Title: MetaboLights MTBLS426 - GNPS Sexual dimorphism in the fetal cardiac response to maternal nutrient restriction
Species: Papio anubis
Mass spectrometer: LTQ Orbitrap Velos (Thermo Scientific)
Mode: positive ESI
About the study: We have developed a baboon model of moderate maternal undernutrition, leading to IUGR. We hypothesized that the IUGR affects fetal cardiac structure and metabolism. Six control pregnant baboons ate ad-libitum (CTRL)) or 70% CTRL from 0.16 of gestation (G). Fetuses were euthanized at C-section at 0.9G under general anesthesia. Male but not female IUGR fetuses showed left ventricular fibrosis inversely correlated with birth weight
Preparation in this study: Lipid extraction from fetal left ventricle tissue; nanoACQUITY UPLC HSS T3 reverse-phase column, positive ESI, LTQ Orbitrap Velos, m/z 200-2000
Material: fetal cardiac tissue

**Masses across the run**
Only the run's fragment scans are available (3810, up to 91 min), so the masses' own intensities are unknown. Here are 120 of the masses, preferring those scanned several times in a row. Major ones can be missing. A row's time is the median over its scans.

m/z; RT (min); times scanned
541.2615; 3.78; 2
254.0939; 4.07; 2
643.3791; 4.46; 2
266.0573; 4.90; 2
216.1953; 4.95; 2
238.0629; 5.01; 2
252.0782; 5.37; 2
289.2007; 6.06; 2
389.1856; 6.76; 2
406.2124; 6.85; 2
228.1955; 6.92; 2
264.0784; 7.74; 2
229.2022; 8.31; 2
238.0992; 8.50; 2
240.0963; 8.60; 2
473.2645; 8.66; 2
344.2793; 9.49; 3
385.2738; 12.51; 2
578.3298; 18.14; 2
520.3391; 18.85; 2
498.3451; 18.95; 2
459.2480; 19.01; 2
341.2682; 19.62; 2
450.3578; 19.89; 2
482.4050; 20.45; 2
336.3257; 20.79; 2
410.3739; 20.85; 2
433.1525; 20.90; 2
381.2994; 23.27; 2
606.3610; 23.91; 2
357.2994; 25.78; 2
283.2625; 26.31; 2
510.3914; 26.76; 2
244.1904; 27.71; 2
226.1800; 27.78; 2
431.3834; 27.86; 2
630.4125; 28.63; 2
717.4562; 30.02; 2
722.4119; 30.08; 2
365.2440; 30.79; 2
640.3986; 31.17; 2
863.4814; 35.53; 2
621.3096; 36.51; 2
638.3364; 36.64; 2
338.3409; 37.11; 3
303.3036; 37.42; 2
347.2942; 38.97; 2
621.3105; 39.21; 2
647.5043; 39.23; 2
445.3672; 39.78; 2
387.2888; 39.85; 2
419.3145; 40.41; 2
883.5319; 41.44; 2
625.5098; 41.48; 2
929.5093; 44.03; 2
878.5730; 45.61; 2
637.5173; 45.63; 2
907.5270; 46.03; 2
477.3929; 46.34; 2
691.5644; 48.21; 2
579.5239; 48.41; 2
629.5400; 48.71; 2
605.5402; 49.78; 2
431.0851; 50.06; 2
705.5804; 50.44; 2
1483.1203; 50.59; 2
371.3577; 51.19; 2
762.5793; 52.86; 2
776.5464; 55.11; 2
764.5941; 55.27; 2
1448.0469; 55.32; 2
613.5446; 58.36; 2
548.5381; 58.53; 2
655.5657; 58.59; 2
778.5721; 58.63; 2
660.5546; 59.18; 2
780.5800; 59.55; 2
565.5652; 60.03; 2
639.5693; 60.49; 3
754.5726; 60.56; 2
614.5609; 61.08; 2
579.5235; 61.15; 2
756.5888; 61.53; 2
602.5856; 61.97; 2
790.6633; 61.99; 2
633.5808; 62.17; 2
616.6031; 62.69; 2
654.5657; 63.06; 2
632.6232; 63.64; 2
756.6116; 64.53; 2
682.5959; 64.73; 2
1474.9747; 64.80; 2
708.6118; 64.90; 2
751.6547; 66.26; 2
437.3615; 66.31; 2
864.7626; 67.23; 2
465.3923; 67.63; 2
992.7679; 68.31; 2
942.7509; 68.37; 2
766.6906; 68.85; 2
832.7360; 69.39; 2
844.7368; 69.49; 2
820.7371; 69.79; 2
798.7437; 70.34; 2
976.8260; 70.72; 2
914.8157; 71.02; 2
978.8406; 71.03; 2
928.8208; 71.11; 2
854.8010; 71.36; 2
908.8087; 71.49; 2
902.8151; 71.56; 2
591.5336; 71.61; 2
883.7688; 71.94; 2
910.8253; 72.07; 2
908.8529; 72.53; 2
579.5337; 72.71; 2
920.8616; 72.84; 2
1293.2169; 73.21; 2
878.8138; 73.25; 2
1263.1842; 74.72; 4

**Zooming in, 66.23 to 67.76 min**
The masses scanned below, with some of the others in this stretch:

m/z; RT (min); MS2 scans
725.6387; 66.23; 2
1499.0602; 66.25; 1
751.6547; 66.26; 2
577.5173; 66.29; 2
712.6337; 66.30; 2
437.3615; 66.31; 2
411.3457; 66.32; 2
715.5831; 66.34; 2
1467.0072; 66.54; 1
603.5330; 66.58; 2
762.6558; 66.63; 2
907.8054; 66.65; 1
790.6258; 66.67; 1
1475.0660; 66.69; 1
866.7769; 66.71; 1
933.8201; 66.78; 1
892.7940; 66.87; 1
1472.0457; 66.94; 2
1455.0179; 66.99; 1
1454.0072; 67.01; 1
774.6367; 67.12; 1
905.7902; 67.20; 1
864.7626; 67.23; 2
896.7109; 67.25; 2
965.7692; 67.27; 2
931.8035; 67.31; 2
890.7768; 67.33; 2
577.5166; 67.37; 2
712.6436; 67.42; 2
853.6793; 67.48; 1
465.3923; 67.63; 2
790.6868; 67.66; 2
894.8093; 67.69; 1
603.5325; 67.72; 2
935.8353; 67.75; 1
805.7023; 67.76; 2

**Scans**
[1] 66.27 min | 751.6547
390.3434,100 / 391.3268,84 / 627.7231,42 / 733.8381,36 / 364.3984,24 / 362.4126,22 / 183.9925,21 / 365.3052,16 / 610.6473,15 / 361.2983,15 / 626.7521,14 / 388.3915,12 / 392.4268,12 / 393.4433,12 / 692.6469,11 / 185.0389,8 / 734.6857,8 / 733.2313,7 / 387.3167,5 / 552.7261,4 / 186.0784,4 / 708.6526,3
Composition C45H87N2O6+; not identified further. This ion alone may not settle the call. Estimated probability 0.93.

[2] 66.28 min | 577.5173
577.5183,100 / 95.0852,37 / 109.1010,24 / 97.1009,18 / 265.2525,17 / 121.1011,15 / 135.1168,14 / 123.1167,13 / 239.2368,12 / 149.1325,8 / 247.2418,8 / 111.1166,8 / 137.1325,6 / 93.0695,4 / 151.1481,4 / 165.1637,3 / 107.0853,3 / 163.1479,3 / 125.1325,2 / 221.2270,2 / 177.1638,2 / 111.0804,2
Composition C37H69O4+; not identified further. Estimated probability 1.00.

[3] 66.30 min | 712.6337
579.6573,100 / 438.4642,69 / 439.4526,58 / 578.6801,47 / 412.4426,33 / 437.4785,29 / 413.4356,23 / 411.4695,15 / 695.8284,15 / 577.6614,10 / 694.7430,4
Tentative composition C43H84NO6+. The selected precursor is its M+2 isotope peak.

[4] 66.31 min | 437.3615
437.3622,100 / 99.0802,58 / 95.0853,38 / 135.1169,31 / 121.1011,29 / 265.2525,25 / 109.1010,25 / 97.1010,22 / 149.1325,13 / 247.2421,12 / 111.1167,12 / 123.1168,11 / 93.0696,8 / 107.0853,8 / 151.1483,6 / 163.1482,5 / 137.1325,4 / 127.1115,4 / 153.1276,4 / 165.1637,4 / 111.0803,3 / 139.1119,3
Composition C27H49O4+; not identified further. Estimated probability 0.99.

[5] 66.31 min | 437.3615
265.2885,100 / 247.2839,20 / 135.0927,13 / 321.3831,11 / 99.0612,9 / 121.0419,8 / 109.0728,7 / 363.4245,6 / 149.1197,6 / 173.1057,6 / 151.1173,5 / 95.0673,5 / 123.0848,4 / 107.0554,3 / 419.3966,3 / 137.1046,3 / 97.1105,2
Tentative composition C27H49O4+. Estimated probability 0.80.

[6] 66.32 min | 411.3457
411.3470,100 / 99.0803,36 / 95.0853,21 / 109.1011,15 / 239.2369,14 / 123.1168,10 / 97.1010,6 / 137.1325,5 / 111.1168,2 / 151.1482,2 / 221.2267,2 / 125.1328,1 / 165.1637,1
Peaks explained: 109.1011 C8H13+, 99.0803 C6H11O+, 95.0853 C7H11+. Composition C25H47O4+; not identified further. Estimated probability 0.97.

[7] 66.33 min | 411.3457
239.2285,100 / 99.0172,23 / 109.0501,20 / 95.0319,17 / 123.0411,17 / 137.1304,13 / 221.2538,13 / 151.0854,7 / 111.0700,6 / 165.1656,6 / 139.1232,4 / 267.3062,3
Composition C25H47O4+; not identified further. A better scan would help confirm this. Some main peaks are unassigned, so the spectrum may be mixed.

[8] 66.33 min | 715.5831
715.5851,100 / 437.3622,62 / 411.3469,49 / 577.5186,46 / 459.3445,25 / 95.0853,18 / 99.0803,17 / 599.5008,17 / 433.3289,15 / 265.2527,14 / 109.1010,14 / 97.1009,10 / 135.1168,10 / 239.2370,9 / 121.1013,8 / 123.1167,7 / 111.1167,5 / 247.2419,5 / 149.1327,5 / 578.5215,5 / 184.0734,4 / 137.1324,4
Fragments: 459.3445 C27H48NaO4+, 411.3469 C25H47O4+. Ion C43H80NaO6+, likely [M+Na]+ of C43H80O6; structure open. Estimated probability 0.99.

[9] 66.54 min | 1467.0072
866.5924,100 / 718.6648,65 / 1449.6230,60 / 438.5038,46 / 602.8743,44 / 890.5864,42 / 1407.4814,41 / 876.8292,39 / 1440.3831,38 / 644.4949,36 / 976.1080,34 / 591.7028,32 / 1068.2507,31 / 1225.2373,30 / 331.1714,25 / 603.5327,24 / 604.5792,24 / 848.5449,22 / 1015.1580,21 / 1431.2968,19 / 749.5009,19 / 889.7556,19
Tentative composition C81H146NO17P2+. Some main peaks are unassigned, so the spectrum may be mixed.

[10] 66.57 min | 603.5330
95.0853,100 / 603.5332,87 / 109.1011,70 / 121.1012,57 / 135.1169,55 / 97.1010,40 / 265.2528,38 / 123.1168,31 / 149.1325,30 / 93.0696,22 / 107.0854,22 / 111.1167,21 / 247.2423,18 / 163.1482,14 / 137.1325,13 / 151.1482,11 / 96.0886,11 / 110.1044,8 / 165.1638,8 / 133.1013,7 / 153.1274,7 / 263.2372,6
Fragment formulas: 135.1169 C10H15+, 121.1012 C9H13+, 109.1011 C8H13+, 95.0853 C7H11+. Composition C39H71O4+; not identified further. Estimated probability 1.00.

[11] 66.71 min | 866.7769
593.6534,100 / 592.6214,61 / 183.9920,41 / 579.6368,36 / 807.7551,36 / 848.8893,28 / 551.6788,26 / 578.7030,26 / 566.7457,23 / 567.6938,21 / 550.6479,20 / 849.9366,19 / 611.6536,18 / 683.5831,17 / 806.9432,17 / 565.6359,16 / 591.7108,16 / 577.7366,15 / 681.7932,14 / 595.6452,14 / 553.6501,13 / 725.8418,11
Tentative composition C53H104NO7+. This ion alone may not settle the call.

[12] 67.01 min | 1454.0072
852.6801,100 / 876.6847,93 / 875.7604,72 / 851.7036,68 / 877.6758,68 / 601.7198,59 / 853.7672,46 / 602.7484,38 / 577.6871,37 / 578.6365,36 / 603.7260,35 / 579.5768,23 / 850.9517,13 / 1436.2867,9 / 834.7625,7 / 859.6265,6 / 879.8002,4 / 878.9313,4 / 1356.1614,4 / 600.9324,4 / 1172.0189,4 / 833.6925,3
Tentative composition C81H147O17P2+. This ion alone may not settle the call. Some main peaks are unassigned, so the spectrum may be mixed.

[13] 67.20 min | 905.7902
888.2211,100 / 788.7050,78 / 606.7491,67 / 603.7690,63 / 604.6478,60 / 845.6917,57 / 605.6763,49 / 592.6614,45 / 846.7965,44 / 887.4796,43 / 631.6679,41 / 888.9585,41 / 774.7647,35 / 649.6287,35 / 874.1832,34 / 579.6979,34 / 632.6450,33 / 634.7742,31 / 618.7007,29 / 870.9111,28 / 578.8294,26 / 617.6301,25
Tentative composition C55H105N2O7+. This ion alone may not settle the call.

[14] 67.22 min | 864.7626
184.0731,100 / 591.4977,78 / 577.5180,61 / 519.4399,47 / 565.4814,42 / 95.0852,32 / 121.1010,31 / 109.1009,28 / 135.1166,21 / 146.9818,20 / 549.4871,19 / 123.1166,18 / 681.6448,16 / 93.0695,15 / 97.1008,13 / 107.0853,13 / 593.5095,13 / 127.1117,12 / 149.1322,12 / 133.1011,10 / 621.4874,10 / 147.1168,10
By mass alone: 135.1166 C10H15+, 123.1166 C9H15+, 121.1010 C9H13+, 109.1009 C8H13+, 95.0852 C7H11+.

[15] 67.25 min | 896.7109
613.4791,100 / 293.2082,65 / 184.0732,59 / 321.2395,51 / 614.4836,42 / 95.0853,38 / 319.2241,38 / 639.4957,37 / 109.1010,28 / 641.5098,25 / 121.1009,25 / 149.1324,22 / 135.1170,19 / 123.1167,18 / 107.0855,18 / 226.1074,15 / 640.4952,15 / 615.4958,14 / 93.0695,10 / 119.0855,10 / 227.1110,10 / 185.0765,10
Fragment formulas: 641.5098 C34H74O8P+, 639.4957 C34H72O8P+, 613.4791 C32H70O8P+, 184.0732 C5H15NO4P+, 109.1010 C8H13+, 95.0853 C7H11+. PC 44:3, C52H98NO8P, [M+H]+; phosphatidylcholine by its class-specific fragments.

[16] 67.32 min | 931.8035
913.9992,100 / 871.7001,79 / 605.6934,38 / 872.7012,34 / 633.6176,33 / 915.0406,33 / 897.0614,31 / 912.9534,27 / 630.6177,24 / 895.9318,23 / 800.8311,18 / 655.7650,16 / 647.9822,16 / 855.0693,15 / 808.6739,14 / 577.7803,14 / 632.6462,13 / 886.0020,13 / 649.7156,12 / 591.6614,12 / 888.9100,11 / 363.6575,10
Composition C57H107N2O7+; not identified further. This ion alone may not settle the call.

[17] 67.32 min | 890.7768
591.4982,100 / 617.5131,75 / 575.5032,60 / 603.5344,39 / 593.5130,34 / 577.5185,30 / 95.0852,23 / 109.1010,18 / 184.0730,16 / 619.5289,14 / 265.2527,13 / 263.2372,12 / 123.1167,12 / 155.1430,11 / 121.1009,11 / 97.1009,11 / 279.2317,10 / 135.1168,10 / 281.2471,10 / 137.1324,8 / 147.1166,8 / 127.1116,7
Assigned product ions: 617.5131 C39H69O5+, 591.4982 C37H67O5+, 575.5032 C37H67O4+. Ion C55H104NO7+, likely [M+NH4]+ of C55H100O7; structure open. Estimated probability 0.95. Class: Glycerolipids.

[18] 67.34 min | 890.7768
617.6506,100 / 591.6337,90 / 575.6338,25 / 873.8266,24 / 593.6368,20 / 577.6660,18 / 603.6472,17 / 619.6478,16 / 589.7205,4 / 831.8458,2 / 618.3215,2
Composition C55H104NO7+; not identified further. A better scan would help confirm this.

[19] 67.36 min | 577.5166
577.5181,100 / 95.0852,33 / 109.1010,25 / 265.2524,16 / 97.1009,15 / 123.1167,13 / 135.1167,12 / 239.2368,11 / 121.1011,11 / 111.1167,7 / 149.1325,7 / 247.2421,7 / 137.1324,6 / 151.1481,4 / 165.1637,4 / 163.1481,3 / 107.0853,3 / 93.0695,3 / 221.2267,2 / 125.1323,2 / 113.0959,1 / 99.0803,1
Fragments: 265.2524 C18H33O+, 135.1167 C10H15+, 123.1167 C9H15+, 109.1010 C8H13+, 97.1009 C7H13+, 95.0852 C7H11+. Composition C37H69O4+; not identified further. Estimated probability 1.00.

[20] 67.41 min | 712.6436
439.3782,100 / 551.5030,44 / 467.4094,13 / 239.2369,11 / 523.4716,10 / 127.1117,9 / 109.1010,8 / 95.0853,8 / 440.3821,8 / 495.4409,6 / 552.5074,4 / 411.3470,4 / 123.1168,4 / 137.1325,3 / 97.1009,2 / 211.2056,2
Assigned ions: 551.5030 C35H67O4+, 523.4716 C33H63O4+, 467.4094 C29H55O4+, 439.3782 C27H51O4+, 239.2369 C16H31O+, 127.1117 C8H15O+. [M+NH4]+ of TG 40:0, C43H82O6 (rule-based lipid annotation).

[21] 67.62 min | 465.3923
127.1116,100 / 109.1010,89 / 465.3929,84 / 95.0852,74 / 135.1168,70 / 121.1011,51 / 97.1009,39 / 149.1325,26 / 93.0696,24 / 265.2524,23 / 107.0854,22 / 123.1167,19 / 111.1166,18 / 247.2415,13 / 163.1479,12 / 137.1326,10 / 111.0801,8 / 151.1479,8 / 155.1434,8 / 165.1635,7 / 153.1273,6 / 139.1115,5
Composition C29H53O4+; not identified further. Estimated probability 0.98.

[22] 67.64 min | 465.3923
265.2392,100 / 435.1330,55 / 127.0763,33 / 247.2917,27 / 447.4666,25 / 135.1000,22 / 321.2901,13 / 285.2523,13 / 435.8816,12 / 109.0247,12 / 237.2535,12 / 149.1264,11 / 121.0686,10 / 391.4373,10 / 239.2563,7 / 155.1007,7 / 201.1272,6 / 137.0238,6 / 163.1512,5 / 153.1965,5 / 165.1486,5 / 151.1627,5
Composition C29H53O4+; not identified further. A better scan would help confirm this. Some main peaks are unassigned, so the spectrum may be mixed.

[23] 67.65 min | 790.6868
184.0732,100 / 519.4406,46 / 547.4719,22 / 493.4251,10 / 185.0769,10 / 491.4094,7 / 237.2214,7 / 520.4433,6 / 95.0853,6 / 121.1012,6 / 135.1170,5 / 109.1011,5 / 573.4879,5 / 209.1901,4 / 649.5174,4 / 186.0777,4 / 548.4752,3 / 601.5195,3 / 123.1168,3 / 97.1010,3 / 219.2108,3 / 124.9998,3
Fragments: 547.4719 C35H63O4+, 519.4406 C33H59O4+, 493.4251 C31H57O4+. [M+NH4]+ of TG 46:3, C49H88O6 (rule-based lipid annotation).

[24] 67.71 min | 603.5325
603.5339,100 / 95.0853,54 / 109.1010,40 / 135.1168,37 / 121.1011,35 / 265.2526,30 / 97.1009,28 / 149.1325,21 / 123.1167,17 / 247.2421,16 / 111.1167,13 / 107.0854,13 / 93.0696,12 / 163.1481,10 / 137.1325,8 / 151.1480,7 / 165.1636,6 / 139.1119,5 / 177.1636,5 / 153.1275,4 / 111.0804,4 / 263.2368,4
Peaks explained: 265.2526 C18H33O+, 135.1168 C10H15+, 121.1011 C9H13+, 109.1010 C8H13+, 97.1009 C7H13+, 95.0853 C7H11+. Ion C39H71O4+, likely [M+H-H2O]+ of C39H72O5; structure open. Estimated probability 0.96. Class: Glycerolipids.

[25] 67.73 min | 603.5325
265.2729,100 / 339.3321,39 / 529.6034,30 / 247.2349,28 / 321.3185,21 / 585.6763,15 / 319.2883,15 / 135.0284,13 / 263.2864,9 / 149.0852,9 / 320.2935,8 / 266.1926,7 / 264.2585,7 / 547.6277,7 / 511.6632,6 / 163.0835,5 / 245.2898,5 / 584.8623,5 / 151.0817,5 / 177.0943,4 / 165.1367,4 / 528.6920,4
Tentative composition C39H71O4+. Some main peaks are unassigned, so the spectrum may be mixed.

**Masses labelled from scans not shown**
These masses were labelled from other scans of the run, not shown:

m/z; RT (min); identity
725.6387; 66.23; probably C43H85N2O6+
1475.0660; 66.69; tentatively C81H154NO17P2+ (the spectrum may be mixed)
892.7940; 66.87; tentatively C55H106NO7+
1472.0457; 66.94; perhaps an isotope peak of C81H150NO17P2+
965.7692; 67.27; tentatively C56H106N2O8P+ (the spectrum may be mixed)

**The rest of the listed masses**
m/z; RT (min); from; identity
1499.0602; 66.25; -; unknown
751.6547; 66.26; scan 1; probably C45H87N2O6+
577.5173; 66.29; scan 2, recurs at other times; C37H69O4+ (perhaps background, or a peak's tail)
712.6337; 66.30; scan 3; perhaps an isotope peak of C43H84NO6+
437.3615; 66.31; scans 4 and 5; C27H49O4+
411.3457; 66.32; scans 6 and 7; C25H47O4+
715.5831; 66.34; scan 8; probably C43H80O6 [M+Na]+
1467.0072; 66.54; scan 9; tentatively C81H146NO17P2+ (the spectrum may be mixed)
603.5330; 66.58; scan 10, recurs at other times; C39H71O4+ (perhaps background, or a peak's tail)
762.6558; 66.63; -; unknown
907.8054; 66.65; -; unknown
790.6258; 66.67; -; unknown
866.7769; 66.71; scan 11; tentatively C53H104NO7+
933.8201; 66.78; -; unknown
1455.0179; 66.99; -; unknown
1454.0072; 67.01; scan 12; tentatively C81H147O17P2+ (the spectrum may be mixed)
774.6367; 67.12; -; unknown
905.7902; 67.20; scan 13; tentatively C55H105N2O7+
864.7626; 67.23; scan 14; unknown
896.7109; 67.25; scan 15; PC 44:3, C52H98NO8P [M+H]+
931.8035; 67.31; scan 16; probably C57H107N2O7+
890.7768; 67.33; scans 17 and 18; probably C55H100O7 [M+NH4]+
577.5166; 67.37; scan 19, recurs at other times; C37H69O4+ (perhaps background, or a peak's tail)
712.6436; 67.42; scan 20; TG 40:0, C43H82O6 [M+NH4]+
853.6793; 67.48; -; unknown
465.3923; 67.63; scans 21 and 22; C29H53O4+
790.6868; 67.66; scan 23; TG 46:3, C49H88O6 [M+NH4]+
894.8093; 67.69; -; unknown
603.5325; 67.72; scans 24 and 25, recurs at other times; probably C39H72O5 [M+H-H2O]+ (perhaps background, or a peak's tail)
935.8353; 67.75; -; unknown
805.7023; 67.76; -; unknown